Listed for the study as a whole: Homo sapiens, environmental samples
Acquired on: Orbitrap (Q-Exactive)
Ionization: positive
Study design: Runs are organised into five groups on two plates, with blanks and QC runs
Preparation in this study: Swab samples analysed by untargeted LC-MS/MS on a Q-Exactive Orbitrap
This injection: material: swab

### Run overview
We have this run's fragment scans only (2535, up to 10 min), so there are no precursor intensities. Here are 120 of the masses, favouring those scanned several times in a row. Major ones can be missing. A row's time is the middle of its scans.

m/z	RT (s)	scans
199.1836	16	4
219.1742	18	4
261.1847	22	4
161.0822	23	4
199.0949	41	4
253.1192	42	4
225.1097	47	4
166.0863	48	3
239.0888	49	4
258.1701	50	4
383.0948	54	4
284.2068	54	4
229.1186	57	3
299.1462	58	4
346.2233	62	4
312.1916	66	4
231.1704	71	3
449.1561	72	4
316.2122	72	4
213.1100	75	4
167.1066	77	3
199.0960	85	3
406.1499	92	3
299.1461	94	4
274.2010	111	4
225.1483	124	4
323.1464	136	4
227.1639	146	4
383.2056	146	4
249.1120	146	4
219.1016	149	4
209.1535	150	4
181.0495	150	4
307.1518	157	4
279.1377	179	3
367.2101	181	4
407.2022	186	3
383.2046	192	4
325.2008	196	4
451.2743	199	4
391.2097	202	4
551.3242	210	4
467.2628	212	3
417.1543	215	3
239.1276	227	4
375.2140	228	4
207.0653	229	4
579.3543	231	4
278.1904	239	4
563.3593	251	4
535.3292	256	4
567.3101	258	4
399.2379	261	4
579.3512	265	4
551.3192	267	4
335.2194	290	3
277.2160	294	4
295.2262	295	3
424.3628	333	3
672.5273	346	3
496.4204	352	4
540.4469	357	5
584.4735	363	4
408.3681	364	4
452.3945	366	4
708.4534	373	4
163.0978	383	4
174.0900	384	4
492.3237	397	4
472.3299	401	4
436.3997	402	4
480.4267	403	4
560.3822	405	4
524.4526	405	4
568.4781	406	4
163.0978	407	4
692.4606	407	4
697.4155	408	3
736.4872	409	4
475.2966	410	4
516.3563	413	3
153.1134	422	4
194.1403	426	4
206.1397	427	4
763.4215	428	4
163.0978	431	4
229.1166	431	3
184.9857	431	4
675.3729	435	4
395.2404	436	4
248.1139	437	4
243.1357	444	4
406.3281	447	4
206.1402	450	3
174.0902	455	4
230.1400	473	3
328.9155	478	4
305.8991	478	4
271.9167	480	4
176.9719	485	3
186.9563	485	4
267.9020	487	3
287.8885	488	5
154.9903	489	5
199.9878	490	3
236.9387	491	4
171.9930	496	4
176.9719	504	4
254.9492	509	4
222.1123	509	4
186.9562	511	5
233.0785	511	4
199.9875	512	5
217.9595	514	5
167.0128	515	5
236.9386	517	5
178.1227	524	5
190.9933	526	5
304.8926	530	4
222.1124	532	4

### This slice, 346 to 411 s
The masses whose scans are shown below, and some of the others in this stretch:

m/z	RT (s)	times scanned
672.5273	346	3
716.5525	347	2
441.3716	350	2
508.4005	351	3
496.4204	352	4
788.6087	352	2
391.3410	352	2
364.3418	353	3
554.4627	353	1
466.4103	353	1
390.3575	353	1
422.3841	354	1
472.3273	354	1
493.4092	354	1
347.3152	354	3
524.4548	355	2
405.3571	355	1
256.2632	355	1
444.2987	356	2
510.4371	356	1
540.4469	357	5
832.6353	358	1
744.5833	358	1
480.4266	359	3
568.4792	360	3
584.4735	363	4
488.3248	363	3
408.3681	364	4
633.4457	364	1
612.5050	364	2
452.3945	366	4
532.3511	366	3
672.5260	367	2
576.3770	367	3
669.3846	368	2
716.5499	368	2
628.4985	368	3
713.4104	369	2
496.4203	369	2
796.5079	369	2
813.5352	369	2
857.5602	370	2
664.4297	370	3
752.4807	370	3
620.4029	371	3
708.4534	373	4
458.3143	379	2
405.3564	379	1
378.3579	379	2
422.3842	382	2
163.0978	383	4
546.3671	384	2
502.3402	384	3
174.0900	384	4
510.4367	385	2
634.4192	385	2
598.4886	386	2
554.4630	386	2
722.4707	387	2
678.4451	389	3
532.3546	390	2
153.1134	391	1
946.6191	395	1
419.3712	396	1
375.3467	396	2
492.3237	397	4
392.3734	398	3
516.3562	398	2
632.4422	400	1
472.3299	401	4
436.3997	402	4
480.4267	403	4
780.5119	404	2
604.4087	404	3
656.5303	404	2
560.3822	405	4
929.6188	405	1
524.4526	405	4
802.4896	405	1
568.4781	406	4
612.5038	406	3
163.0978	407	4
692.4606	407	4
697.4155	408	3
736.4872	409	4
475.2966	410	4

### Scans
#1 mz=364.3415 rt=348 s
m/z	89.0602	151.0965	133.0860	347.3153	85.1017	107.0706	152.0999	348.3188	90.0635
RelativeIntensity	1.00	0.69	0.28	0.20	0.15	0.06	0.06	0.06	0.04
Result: Tentatively 2-[2-(2-tetradecoxyethoxy)ethoxy]ethanol, CCCCCCCCCCCCCCOCCOCCOCCO or a related isomer (C20H42O4, [M+NH4]+). Class: Organooxygen compounds.
Assigned peaks: 85.1017 = C6H13+; 107.0706 = C4H11O3+; 151.0965 = C6H15O4+; 347.3153 = C20H43O4+ (loss of NH3)

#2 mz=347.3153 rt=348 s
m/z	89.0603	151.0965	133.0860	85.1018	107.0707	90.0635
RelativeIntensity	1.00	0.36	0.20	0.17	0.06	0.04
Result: Comes out with scan 1, and the two masses fit one molecule, C20H42O4, as [M+NH4]+ there and [M+H]+ here. So this ion is probably C20H43O4+.
Assigned peaks: 85.1018 = C6H13+; 107.0707 = C4H11O3+; 151.0965 = C6H15O4+

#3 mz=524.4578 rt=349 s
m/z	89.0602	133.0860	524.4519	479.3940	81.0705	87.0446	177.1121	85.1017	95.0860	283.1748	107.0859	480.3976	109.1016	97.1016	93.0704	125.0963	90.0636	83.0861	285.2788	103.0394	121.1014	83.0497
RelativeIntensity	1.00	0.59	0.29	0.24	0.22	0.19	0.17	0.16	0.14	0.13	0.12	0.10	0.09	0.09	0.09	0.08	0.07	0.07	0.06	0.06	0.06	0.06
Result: Fragments with one fitting formula: 121.1014 C9H13+, 109.1016 C8H13+, 107.0859 C8H11+, 103.0394 C4H7O3+, 97.1016 C7H13+, 95.0860 C7H11+, 93.0704 C7H9+, 89.0602 C4H9O2+, 87.0446 C4H7O2+, 85.1017 C6H13+, 83.0861 C6H11+, 83.0497 C5H7O+, 81.0705 C6H9+. Formula: undetermined. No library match.

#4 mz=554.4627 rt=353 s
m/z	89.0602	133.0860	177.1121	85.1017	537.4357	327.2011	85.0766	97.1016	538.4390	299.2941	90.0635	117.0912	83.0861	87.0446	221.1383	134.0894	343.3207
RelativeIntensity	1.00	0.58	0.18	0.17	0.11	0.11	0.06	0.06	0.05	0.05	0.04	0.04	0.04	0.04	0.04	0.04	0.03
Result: Level 3: related to the [M+NH4]+ ion of Polidocanol, CCCCCCCCCCCCOCCOCCOCCOCCOCCOCCOCCOCCOCCO, with -CH2O2 (-46.0055 Da). (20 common, 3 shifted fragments) So [M+NH4]+ of C29H60O8. The scaffold is a hypothesis.
Assigned peaks: 83.0861 = C6H11+; 85.1017 = C6H13+; 87.0446 = C4H7O2+; 97.1016 = C7H13+; 117.0912 = C6H13O2+; 327.2011 = C14H31O8+; 537.4357 = C29H61O8+ (loss of NH3)

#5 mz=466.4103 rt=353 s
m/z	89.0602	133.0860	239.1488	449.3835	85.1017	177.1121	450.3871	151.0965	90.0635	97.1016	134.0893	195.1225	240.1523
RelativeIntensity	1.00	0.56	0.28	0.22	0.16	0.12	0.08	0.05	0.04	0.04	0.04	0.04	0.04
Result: Tentatively CCCCCCCCCCCCCCCOCCOCCOCCOCCOCCO or a related isomer (C25H52O6, [M+NH4]+).
Assigned peaks: 85.1017 = C6H13+; 97.1016 = C7H13+; 151.0965 = C6H15O4+; 239.1488 = C10H23O6+; 449.3835 = C25H53O6+ (loss of NH3)

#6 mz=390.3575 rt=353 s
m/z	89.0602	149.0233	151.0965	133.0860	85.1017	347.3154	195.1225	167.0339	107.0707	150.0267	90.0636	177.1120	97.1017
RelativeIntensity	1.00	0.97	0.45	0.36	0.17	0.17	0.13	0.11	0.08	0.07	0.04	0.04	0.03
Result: Tentative composition C22H48NO4+.
Assigned peaks: 85.1017 = C6H13+; 107.0707 = C4H11O3+; 151.0965 = C6H15O4+; 347.3154 = C20H43O4+ (loss of C2H5N)

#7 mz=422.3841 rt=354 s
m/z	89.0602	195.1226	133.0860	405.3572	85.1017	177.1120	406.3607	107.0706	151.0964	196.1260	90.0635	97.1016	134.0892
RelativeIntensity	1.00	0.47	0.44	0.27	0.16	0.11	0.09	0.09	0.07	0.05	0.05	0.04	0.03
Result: Tentatively 2-[2-[2-(2-pentadecoxyethoxy)ethoxy]ethoxy]ethanol, CCCCCCCCCCCCCCCOCCOCCOCCOCCO or a related isomer (C23H48O5, [M+NH4]+).
Assigned peaks: 85.1017 = C6H13+; 107.0706 = C4H11O3+; 151.0964 = C6H15O4+; 195.1226 = C8H19O5+; 405.3572 = C23H49O5+ (loss of NH3)

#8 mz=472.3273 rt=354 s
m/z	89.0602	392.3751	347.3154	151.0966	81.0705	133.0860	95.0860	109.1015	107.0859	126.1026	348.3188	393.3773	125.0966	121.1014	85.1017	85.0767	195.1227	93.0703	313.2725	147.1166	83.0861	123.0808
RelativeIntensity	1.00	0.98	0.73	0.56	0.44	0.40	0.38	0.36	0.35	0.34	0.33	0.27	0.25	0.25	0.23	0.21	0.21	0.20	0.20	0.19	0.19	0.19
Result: Fragments with one fitting formula: 147.1166 C11H15+, 126.1026 C6H12N3+, 125.0966 C8H13O+, 123.0808 C8H11O+, 121.1014 C9H13+, 109.1015 C8H13+, 107.0859 C8H11+, 95.0860 C7H11+, 93.0703 C7H9+, 89.0602 C4H9O2+, 85.1017 C6H13+, 85.0767 C4H9N2+, 83.0861 C6H11+, 81.0705 C6H9+. Formula: undetermined. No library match.

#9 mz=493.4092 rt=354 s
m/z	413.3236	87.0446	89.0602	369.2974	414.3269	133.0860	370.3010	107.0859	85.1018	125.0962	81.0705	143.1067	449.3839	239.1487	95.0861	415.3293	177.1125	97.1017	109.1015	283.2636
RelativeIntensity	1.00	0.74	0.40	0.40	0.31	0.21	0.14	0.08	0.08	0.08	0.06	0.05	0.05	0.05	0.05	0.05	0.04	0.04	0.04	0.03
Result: Tentative composition C27H57O7+.

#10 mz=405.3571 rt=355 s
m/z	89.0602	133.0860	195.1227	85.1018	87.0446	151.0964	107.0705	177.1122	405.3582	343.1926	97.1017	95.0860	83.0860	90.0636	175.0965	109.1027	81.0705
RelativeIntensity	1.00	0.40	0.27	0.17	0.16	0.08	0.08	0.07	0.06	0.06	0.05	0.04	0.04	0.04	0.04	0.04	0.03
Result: Elutes with scan 7, and together they fit one molecule, C23H48O5, as [M+NH4]+ there and [M+H]+ here. Tentatively 2-[2-[2-(2-pentadecoxyethoxy)ethoxy]ethoxy]ethanol, CCCCCCCCCCCCCCCOCCOCCOCCOCCO or a related isomer (C23H48O5, [M+H]+).
Assigned peaks: 83.0860 = C6H11+; 85.1018 = C6H13+; 87.0446 = C4H7O2+; 95.0860 = C7H11+; 97.1017 = C7H13+; 107.0705 = C4H11O3+; 151.0964 = C6H15O4+; 175.0965 = C8H15O4+; 195.1227 = C8H19O5+; 405.3582 = precursor

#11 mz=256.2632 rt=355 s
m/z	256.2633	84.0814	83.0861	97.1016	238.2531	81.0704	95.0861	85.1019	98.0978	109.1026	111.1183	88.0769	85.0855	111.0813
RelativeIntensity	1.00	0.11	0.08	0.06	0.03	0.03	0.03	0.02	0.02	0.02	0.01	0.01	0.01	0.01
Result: Ion formula C16H34NO+; adduct and structure open.
Assigned peaks: 81.0704 = C6H9+; 83.0861 = C6H11+; 84.0814 = C5H10N+; 85.1019 = C6H13+; 95.0861 = C7H11+; 97.1016 = C7H13+; 111.0813 = C7H11O+; 238.2531 = C16H32N+ (loss of H2O); 256.2633 = precursor

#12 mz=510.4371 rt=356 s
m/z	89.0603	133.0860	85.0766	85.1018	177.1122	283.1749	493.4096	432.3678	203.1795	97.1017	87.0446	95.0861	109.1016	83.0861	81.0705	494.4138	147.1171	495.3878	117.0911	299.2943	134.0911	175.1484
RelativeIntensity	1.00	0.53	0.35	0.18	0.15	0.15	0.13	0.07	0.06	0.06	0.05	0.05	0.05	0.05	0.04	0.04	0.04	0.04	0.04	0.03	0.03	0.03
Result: Ion C27H60NO7+, likely [M+NH4]+ of C27H56O7; structure open.
Chance of each structure for C27H56O7 [M+NH4]+: CCCCCCCCCCCCCCCOCCOCCOCCOCCOCCOCCO, p=50%; not listed, p=50%
Assigned peaks: 81.0705 = C6H9+; 83.0861 = C6H11+; 85.1018 = C6H13+; 87.0446 = C4H7O2+; 95.0861 = C7H11+; 97.1017 = C7H13+; 109.1016 = C8H13+; 203.1795 = C15H23+; 283.1749 = C12H27O7+; 432.3678 = C24H50NO5+; 493.4096 = C27H57O7+ (loss of NH3)

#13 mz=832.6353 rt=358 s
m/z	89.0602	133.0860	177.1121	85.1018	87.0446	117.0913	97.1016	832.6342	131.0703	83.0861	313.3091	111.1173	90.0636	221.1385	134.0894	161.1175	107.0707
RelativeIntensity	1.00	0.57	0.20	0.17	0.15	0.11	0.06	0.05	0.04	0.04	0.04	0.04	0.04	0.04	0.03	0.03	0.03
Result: Ion C42H90NO14+, likely [M+NH4]+ of C42H86O14; structure open.
Assigned peaks: 83.0861 = C6H11+; 85.1018 = C6H13+; 87.0446 = C4H7O2+; 89.0602 = C4H9O2+; 97.1016 = C7H13+; 111.1173 = C8H15+; 117.0913 = C6H13O2+; 131.0703 = C6H11O3+; 133.0860 = C6H13O3+; 177.1121 = C8H17O4+; 313.3091 = C20H41O2+; 832.6342 = precursor

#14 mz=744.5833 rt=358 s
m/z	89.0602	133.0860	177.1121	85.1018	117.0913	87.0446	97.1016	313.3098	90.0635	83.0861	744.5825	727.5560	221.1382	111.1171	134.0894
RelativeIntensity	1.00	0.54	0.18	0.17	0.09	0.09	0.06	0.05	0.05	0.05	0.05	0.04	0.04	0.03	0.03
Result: Ion C38H82NO12+, likely [M+NH4]+ of C38H78O12; structure open.
Chance of each structure for C38H78O12 [M+NH4]+: CCCCCCCCCCCCCCCCOCCOCCOCCOCCOCCOCCOCCOCCOCCOCCOCCO, p=44%; not listed, p=56%
Assigned peaks: 83.0861 = C6H11+; 85.1018 = C6H13+; 87.0446 = C4H7O2+; 89.0602 = C4H9O2+; 97.1016 = C7H13+; 117.0913 = C6H13O2+; 133.0860 = C6H13O3+; 177.1121 = C8H17O4+; 313.3098 = C20H41O2+; 744.5825 = precursor

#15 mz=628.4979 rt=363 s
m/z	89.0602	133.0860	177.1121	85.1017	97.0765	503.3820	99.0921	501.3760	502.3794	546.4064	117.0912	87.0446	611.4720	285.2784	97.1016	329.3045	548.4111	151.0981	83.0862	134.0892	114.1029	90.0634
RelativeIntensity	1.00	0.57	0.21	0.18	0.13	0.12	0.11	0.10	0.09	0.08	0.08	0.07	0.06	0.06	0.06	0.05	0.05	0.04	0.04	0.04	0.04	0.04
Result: Ion formula C32H70NO10+; adduct and structure open.
Assigned peaks: 85.1017 = C6H13+; 87.0446 = C4H7O2+; 89.0602 = C4H9O2+; 97.1016 = C7H13+; 117.0912 = C6H13O2+; 133.0860 = C6H13O3+; 177.1121 = C8H17O4+; 285.2784 = C18H37O2+; 329.3045 = C20H41O3+; 611.4720 = C32H67O10+ (loss of NH3)

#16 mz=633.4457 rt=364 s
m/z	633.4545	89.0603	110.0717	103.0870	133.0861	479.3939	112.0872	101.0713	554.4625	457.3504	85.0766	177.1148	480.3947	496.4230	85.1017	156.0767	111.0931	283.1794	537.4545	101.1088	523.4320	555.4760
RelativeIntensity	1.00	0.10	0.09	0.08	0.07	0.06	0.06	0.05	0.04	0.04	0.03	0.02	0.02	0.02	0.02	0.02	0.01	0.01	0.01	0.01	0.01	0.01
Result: Fragments with one fitting formula: 156.0767 C6H10N3O2+, 103.0870 C4H11N2O+, 101.0713 C4H9N2O+, 89.0603 C4H9O2+, 85.1017 C6H13+, 85.0766 C4H9N2+. Formula: undetermined. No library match.

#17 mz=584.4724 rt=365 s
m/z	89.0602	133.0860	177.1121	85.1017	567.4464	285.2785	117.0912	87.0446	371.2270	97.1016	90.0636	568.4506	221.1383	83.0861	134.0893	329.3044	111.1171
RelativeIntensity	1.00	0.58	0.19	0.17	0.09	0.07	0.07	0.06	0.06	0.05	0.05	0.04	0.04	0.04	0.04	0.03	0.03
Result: Ion formula C30H66NO9+; adduct and structure open.
Assigned peaks: 85.1017 = C6H13+; 87.0446 = C4H7O2+; 89.0602 = C4H9O2+; 97.1016 = C7H13+; 117.0912 = C6H13O2+; 133.0860 = C6H13O3+; 177.1121 = C8H17O4+; 221.1383 = C10H21O5+; 285.2785 = C18H37O2+; 371.2270 = C16H35O9+; 567.4464 = C30H63O9+ (loss of NH3)

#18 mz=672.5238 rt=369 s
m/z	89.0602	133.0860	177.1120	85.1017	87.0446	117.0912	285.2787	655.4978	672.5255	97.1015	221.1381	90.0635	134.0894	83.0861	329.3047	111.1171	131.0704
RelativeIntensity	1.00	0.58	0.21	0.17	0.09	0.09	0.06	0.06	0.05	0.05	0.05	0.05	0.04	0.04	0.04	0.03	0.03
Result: Ion C34H74NO11+, likely [M+NH4]+ of C34H70O11; structure open.
Chance of each structure for C34H70O11 [M+NH4]+: CCCCCCCCCCCCCCOCCOCCOCCOCCOCCOCCOCCOCCOCCOCCO, p=50%; not listed, p=50%
Assigned peaks: 85.1017 = C6H13+; 87.0446 = C4H7O2+; 89.0602 = C4H9O2+; 97.1015 = C7H13+; 117.0912 = C6H13O2+; 133.0860 = C6H13O3+; 177.1120 = C8H17O4+; 221.1381 = C10H21O5+; 285.2787 = C18H37O2+; 655.4978 = C34H71O11+ (loss of NH3); 672.5255 = precursor

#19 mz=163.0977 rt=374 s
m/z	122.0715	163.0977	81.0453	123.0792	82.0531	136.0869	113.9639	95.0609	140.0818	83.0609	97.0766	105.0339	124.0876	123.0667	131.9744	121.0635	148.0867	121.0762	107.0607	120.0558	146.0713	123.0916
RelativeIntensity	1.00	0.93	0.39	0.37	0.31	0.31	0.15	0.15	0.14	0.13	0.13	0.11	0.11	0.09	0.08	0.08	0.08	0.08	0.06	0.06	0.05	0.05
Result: Ion formula C8H11N4+; adduct and structure open.
Assigned peaks: 81.0453 = C4H5N2+ (loss of C4H6N2); 83.0609 = C4H7N2+ (loss of C4H4N2); 95.0609 = C5H7N2+ (loss of C3H4N2); 97.0766 = C5H9N2+ (loss of C3H2N2); 107.0607 = C6H7N2+ (loss of C2H4N2); 120.0558 = C6H6N3+ (loss of C2H5N); 121.0762 = C7H9N2+ (loss of CH2N2); 122.0715 = C6H8N3+ (loss of C2H3N); 123.0667 = C5H7N4+ (loss of C3H4); 123.0792 = C6H9N3+•; 123.0916 = C7H11N2+ (loss of CN2); 124.0876 = C6H10N3+ (loss of C2HN); 136.0869 = C7H10N3+ (loss of HCN); 146.0713 = C8H8N3+ (loss of NH3); 163.0977 = precursor

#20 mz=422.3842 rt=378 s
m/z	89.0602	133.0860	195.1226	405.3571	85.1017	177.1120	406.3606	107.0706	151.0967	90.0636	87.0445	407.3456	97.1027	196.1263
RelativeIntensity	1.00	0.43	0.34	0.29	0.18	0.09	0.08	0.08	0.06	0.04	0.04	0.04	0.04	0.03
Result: Tentatively 2-[2-[2-(2-pentadecoxyethoxy)ethoxy]ethoxy]ethanol, CCCCCCCCCCCCCCCOCCOCCOCCOCCO or a related isomer (C23H48O5, [M+NH4]+).
Assigned peaks: 85.1017 = C6H13+; 87.0445 = C4H7O2+; 107.0706 = C4H11O3+; 151.0967 = C6H15O4+; 195.1226 = C8H19O5+; 405.3571 = C23H49O5+ (loss of NH3)

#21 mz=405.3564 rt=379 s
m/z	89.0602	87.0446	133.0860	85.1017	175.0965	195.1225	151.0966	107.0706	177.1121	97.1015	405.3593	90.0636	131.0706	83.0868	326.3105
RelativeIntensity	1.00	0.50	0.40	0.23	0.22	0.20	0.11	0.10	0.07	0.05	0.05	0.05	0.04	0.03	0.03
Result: Comes out with scan 20, and together they fit one molecule, C23H48O5, as [M+NH4]+ there and [M+H]+ here. The ion is then C23H49O5+.
Chance of each structure for C23H48O5 [M+H]+: 2-[2-[2-(2-pentadecoxyethoxy)ethoxy]ethoxy]ethanol, CCCCCCCCCCCCCCCOCCOCCOCCOCCO, p=39%; CC(C)CCCC(C)CCCC(C)CCOCCOCCOCCOCCO, p=8%; not listed, p=53%
Assigned peaks: 85.1017 = C6H13+; 87.0446 = C4H7O2+; 97.1015 = C7H13+; 107.0706 = C4H11O3+; 131.0706 = C6H11O3+; 151.0966 = C6H15O4+; 175.0965 = C8H15O4+; 195.1225 = C8H19O5+; 405.3593 = precursor

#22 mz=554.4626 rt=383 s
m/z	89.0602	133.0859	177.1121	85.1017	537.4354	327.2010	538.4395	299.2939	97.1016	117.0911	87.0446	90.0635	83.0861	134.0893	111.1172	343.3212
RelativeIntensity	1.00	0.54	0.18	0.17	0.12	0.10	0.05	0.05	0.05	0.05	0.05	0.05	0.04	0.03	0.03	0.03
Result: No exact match. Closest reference: Polidocanol, CCCCCCCCCCCCOCCOCCOCCOCCOCCOCCOCCOCCOCCO ([M+NH4]+ 600.4681), shifted by -46.0055 (-CH2O2). (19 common, 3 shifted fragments) Formula C29H60O8, [M+NH4]+. The scaffold is a hypothesis.
Assigned peaks: 83.0861 = C6H11+; 85.1017 = C6H13+; 87.0446 = C4H7O2+; 97.1016 = C7H13+; 111.1172 = C8H15+; 117.0911 = C6H13O2+; 327.2010 = C14H31O8+; 537.4354 = C29H61O8+ (loss of NH3)

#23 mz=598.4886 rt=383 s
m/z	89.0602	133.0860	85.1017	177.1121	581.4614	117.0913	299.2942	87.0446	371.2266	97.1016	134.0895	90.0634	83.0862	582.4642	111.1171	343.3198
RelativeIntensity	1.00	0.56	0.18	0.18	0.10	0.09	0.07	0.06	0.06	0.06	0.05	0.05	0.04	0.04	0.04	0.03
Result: Ion formula C31H68NO9+; adduct and structure open.
Assigned peaks: 83.0862 = C6H11+; 85.1017 = C6H13+; 87.0446 = C4H7O2+; 97.1016 = C7H13+; 117.0913 = C6H13O2+; 299.2942 = C19H39O2+; 371.2266 = C16H35O9+; 581.4614 = C31H65O9+ (loss of NH3)

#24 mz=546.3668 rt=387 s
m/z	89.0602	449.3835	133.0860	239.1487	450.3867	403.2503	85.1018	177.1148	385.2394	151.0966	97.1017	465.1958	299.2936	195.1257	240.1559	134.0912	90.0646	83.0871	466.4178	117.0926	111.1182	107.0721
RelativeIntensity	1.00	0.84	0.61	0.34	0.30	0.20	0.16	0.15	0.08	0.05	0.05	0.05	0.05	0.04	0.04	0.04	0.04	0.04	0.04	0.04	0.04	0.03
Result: Ion C25H56NO9S+, likely [M+NH4]+ of C25H52O9S; structure open.
Chance of each structure for C25H52O9S [M+NH4]+: CCCCCCCCCCCCCCCOCCOCCOCCOCCOCCOS(=O)(=O)O, p=47%; not listed, p=53%
Assigned peaks: 85.1018 = C6H13+; 89.0602 = C4H9O2+; 97.1017 = C7H13+; 133.0860 = C6H13O3+; 151.0966 = C6H15O4+; 177.1148 = C11H15NO+•; 239.1487 = C10H23O6+; 299.2936 = C19H39O2+; 449.3835 = C25H53O6+ (loss of H3NO3S)

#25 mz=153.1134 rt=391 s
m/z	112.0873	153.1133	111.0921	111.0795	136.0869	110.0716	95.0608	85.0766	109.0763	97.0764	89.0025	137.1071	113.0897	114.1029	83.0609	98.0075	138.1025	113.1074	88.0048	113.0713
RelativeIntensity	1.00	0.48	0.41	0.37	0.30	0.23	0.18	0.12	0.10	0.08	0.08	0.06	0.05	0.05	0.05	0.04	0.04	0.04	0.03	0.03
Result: Ion formula C7H13N4+; adduct and structure open.
Assigned peaks: 83.0609 = C4H7N2+ (loss of C3H6N2); 85.0766 = C4H9N2+ (loss of C3H4N2); 95.0608 = C5H7N2+ (loss of C2H6N2); 97.0764 = C5H9N2+ (loss of C2H4N2); 109.0763 = C6H9N2+ (loss of CH4N2); 110.0716 = C5H8N3+ (loss of C2H5N); 111.0921 = C6H11N2+ (loss of CH2N2); 112.0873 = C5H10N3+ (loss of C2H3N); 114.1029 = C5H12N3+ (loss of C2HN); 136.0869 = C7H10N3+ (loss of NH3); 153.1133 = precursor

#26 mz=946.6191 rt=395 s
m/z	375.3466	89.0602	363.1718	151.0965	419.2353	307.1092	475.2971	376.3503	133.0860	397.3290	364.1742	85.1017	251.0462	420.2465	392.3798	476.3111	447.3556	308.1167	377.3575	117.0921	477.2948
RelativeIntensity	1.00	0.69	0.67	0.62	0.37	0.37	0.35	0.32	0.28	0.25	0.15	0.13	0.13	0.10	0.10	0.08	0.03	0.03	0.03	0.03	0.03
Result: Tentative composition C44H94NNaO16P+. Another ion of the same compound would help confirm this.
Assigned peaks: 85.1017 = C6H13+; 89.0602 = C4H9O2+; 133.0860 = C6H13O3+; 151.0965 = C6H15O4+; 375.3466 = C22H47O4+; 397.3290 = C22H46NaO4+; 476.3111 = C22H48NNaO6P+

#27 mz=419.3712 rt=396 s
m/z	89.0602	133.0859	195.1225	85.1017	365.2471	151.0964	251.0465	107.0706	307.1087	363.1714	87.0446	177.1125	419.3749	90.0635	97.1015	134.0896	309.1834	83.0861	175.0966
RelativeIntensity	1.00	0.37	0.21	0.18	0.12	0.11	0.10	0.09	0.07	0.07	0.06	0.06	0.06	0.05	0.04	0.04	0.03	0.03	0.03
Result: Ion C24H51O5+, likely [M+H]+ of C24H50O5; structure open. Class: Organooxygen compounds.
Chance of each structure for C24H50O5 [M+H]+: 2-[2-[2-(2-hexadecoxyethoxy)ethoxy]ethoxy]ethanol, CCCCCCCCCCCCCCCCOCCOCCOCCOCCO, p=55%; not listed, p=45%
Assigned peaks: 85.1017 = C6H13+; 87.0446 = C4H7O2+; 107.0706 = C4H11O3+; 151.0964 = C6H15O4+; 195.1225 = C8H19O5+; 419.3749 = precursor

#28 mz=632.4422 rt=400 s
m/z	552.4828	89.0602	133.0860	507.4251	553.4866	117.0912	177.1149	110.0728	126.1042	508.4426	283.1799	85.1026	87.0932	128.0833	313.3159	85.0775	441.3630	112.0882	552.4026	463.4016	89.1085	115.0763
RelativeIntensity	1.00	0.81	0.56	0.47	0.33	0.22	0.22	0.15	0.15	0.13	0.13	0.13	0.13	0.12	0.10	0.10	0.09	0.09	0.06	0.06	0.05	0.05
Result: Fragments with one fitting formula: 117.0912 C6H13O2+, 89.0602 C4H9O2+. Formula: undetermined. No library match.

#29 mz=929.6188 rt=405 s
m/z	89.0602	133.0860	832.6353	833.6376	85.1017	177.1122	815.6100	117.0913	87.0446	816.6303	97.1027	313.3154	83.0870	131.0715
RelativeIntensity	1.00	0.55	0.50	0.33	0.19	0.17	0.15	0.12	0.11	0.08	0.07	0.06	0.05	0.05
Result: Fragments with one fitting formula: 117.0913 C6H13O2+, 89.0602 C4H9O2+, 87.0446 C4H7O2+, 85.1017 C6H13+. Formula: undetermined. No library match.

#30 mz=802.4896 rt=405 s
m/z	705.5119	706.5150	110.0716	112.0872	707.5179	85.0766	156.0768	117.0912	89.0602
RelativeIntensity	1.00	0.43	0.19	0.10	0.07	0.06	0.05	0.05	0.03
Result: Fragments with one fitting formula: 156.0768 C6H10N3O2+, 85.0766 C4H9N2+. Formula: undetermined. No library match.

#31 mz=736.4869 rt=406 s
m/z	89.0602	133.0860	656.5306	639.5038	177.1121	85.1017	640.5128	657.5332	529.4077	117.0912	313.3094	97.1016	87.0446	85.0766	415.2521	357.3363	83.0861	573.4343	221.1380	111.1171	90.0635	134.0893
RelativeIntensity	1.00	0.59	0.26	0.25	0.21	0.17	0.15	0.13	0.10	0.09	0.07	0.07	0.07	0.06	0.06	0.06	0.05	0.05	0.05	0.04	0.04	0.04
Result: Tentatively CCCCCCCCCCCCCCCCOCCOCCOCCOCCOCCOCCOCCOCCOCCOS(=O)(=O)O or a related isomer (C34H70O13S, [M+NH4]+).
Assigned peaks: 83.0861 = C6H11+; 85.1017 = C6H13+; 87.0446 = C4H7O2+; 89.0602 = C4H9O2+; 97.1016 = C7H13+; 111.1171 = C8H15+; 117.0912 = C6H13O2+; 133.0860 = C6H13O3+; 177.1121 = C8H17O4+; 221.1380 = C10H21O5+; 313.3094 = C20H41O2+; 357.3363 = C22H45O3+; 415.2521 = C18H39O10+; 573.4343 = C32H61O8+; 639.5038 = C34H71O10+ (loss of H3NO3S)

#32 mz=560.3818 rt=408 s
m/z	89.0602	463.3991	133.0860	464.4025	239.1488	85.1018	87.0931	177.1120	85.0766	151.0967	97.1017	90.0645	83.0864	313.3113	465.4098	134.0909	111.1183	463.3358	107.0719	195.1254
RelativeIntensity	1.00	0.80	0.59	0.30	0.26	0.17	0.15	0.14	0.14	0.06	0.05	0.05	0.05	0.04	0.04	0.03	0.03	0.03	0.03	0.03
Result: Tentatively CCCCCCCCCCCCCCCCOCCOCCOCCOCCOCCOS(=O)(=O)O or a related isomer (C26H54O9S, [M+NH4]+).
Assigned peaks: 83.0864 = C6H11+; 85.1018 = C6H13+; 89.0602 = C4H9O2+; 97.1017 = C7H13+; 133.0860 = C6H13O3+; 151.0967 = C6H15O4+; 177.1120 = C8H17O4+; 239.1488 = C10H23O6+; 463.3991 = C26H55O6+ (loss of H3NO3S)

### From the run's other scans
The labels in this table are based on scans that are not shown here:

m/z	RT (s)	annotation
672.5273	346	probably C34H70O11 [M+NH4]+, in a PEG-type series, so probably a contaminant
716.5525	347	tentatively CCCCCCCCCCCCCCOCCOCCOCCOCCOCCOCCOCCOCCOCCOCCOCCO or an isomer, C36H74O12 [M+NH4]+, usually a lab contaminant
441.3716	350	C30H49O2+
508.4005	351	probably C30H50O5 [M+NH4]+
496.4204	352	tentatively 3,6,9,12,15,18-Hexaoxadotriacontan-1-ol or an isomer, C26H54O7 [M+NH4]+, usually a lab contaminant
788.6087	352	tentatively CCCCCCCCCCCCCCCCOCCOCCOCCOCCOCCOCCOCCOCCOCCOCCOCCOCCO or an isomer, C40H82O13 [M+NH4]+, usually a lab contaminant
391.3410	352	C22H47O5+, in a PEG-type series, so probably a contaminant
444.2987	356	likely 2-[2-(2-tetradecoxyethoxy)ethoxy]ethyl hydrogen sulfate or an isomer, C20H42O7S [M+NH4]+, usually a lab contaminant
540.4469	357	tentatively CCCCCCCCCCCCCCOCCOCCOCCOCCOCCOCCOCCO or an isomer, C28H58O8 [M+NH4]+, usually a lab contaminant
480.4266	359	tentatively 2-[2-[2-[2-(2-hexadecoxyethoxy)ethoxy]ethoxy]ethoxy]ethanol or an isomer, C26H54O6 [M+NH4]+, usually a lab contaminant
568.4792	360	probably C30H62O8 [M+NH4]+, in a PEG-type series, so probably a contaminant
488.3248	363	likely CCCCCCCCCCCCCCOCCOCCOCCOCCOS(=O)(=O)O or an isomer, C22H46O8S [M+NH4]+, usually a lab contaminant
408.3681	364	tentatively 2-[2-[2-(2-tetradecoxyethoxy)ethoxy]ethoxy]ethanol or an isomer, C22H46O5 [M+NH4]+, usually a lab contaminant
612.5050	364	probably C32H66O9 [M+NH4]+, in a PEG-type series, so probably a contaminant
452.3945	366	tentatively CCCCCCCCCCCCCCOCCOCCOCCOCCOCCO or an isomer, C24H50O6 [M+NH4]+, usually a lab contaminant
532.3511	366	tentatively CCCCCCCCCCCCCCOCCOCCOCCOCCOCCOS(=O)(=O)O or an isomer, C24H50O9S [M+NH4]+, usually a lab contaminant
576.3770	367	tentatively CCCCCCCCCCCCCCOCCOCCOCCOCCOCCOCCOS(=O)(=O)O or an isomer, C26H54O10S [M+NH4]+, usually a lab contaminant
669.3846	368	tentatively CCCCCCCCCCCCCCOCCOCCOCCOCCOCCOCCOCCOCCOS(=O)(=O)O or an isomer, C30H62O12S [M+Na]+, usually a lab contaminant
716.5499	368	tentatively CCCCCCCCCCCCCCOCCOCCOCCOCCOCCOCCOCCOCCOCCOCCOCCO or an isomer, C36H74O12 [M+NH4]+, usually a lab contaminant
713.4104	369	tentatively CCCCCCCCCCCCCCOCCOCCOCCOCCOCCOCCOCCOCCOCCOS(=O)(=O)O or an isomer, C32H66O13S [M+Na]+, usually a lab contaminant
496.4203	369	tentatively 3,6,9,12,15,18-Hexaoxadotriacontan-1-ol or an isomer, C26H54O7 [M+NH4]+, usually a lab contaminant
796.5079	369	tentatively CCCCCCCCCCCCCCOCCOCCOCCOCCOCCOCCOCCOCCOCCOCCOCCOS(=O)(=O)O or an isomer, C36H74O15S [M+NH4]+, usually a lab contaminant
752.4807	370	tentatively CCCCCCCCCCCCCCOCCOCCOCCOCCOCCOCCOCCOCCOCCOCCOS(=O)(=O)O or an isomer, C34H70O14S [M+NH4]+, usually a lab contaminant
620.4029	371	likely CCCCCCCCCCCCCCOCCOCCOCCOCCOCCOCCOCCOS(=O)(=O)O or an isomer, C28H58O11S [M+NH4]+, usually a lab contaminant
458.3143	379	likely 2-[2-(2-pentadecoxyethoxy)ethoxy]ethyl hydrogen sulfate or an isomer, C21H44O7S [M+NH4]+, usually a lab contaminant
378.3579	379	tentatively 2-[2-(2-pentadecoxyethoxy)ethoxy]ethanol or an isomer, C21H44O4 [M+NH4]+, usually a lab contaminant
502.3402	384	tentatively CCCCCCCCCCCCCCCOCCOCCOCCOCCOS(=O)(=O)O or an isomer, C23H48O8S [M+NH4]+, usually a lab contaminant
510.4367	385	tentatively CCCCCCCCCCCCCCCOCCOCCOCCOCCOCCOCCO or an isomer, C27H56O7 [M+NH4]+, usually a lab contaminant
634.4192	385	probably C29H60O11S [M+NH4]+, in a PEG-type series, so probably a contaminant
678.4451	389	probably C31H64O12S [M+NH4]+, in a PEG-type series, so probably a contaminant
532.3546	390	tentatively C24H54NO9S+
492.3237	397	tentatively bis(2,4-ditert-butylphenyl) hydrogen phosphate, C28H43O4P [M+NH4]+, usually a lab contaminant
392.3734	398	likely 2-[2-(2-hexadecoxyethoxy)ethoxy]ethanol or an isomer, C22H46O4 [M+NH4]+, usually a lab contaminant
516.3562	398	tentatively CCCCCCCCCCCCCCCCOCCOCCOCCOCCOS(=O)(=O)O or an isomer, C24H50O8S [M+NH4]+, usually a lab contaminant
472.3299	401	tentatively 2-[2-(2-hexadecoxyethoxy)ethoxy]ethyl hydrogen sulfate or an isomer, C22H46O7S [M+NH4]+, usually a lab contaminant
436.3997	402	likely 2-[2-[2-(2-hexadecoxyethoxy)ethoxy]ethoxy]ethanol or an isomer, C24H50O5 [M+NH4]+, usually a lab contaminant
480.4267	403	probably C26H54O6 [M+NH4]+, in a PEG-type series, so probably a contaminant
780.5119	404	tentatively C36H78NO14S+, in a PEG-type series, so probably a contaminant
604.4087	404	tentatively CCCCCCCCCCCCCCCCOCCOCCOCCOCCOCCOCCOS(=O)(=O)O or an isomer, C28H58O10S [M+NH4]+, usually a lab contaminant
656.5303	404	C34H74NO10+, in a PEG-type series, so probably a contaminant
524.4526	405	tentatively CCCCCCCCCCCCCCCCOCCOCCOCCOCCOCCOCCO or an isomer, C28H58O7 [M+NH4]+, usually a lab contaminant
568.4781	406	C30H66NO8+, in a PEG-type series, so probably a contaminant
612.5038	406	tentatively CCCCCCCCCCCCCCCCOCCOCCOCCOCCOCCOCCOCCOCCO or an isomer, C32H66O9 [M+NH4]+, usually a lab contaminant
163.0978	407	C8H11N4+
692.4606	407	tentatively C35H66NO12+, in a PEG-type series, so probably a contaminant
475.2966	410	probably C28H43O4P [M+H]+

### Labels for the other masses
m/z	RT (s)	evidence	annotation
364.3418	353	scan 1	tentatively 2-[2-(2-tetradecoxyethoxy)ethoxy]ethanol or an isomer, C20H42O4 [M+NH4]+, usually a lab contaminant
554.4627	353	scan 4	probably C29H60O8 [M+NH4]+, in a PEG-type series, so probably a contaminant
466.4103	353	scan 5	tentatively CCCCCCCCCCCCCCCOCCOCCOCCOCCOCCO or an isomer, C25H52O6 [M+NH4]+, usually a lab contaminant
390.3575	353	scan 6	tentatively C22H48NO4+
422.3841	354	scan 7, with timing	probably [M+NH4]+ of the molecule that gives 405.3571 (C23H48O5), usually a lab contaminant
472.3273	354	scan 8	unknown
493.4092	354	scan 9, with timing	probably [M+H]+ of the molecule that gives 510.4371 (C27H56O7), in a PEG-type series, so probably a contaminant
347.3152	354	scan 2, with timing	probably [M+H]+ of the molecule that gives 364.3418 (tentatively 2-[2-(2-tetradecoxyethoxy)ethoxy]ethanol or an isomer), usually a lab contaminant
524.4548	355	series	probably an ethoxylated polymer, one of a series with steps of C2H4O
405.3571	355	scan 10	tentatively 2-[2-[2-(2-pentadecoxyethoxy)ethoxy]ethoxy]ethanol or an isomer, C23H48O5 [M+H]+, usually a lab contaminant
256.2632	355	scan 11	C16H34NO+
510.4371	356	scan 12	probably C27H56O7 [M+NH4]+, in a PEG-type series, so probably a contaminant
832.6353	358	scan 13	probably C42H86O14 [M+NH4]+, in a PEG-type series, so probably a contaminant
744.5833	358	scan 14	probably C38H78O12 [M+NH4]+, in a PEG-type series, so probably a contaminant
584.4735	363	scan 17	C30H66NO9+, in a PEG-type series, so probably a contaminant
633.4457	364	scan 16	unknown
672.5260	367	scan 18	probably C34H70O11 [M+NH4]+, in a PEG-type series, so probably a contaminant
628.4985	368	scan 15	C32H70NO10+, in a PEG-type series, so probably a contaminant
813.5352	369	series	probably an ethoxylated polymer, one of a series with steps of C2H4O
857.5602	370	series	probably an ethoxylated polymer, one of a series with steps of C2H4O
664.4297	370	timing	probably [M+NH4]+ of the molecule that gives 669.3846 (C30H62O12S), usually a lab contaminant
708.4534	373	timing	probably [M+NH4]+ of the molecule that gives 713.4104 (C32H66O13S), usually a lab contaminant
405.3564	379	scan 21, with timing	probably [M+H]+ of the molecule that gives 422.3842 (C23H48O5), usually a lab contaminant
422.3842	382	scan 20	tentatively 2-[2-[2-(2-pentadecoxyethoxy)ethoxy]ethoxy]ethanol or an isomer, C23H48O5 [M+NH4]+, usually a lab contaminant
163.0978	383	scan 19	C8H11N4+
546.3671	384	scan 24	probably C25H52O9S [M+NH4]+, in a PEG-type series, so probably a contaminant
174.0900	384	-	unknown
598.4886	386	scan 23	C31H68NO9+, in a PEG-type series, so probably a contaminant
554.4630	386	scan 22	probably C29H60O8 [M+NH4]+, in a PEG-type series, so probably a contaminant
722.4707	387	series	probably an ethoxylated polymer, one of a series with steps of C2H4O
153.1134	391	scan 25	C7H13N4+
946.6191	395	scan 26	tentatively C44H94NNaO16P+
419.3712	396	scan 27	probably C24H50O5 [M+H]+
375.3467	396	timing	probably [M+H]+ of the molecule that gives 392.3734 (likely 2-[2-(2-hexadecoxyethoxy)ethoxy]ethanol or an isomer), usually a lab contaminant
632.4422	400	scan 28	unknown
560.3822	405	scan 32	tentatively CCCCCCCCCCCCCCCCOCCOCCOCCOCCOCCOS(=O)(=O)O or an isomer, C26H54O9S [M+NH4]+, usually a lab contaminant
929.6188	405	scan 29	unknown
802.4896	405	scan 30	unknown
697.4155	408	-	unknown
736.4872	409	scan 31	tentatively CCCCCCCCCCCCCCCCOCCOCCOCCOCCOCCOCCOCCOCCOCCOS(=O)(=O)O or an isomer, C34H70O13S [M+NH4]+, usually a lab contaminant

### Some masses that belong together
- At 353 s, 2 masses probably come from one molecule, tentatively 2-[2-(2-tetradecoxyethoxy)ethoxy]ethanol or an isomer (C20H42O4), usually a lab contaminant: 364.3418 [M+NH4]+ and 347.3152 [M+H]+.
- At 355 s, 2 masses probably come from one molecule, tentatively 2-[2-[2-(2-pentadecoxyethoxy)ethoxy]ethoxy]ethanol or an isomer (C23H48O5), usually a lab contaminant: 405.3571 [M+H]+ and 422.3841 [M+NH4]+.
- At 356 s, 2 masses probably come from one molecule, C27H56O7, in a PEG-type series, so probably a contaminant: 510.4371 [M+NH4]+ and 493.4092 [M+H]+.
- At 368 s, 2 masses probably come from one molecule, tentatively CCCCCCCCCCCCCCOCCOCCOCCOCCOCCOCCOCCOCCOS(=O)(=O)O or an isomer (C30H62O12S), usually a lab contaminant: 669.3846 [M+Na]+ and 664.4297 [M+NH4]+.
- At 369 s, 2 masses probably come from one molecule, tentatively CCCCCCCCCCCCCCOCCOCCOCCOCCOCCOCCOCCOCCOCCOS(=O)(=O)O or an isomer (C32H66O13S), usually a lab contaminant: 713.4104 [M+Na]+ and 708.4534 [M+NH4]+.
- At 382 s, 2 masses probably come from one molecule, tentatively 2-[2-[2-(2-pentadecoxyethoxy)ethoxy]ethoxy]ethanol or an isomer (C23H48O5), usually a lab contaminant: 422.3842 [M+NH4]+ and 405.3564 [M+H]+.
- At 398 s, 2 masses probably come from one molecule, likely 2-[2-(2-hexadecoxyethoxy)ethoxy]ethanol or an isomer (C22H46O4), usually a lab contaminant: 392.3734 [M+NH4]+ and 375.3467 [M+H]+.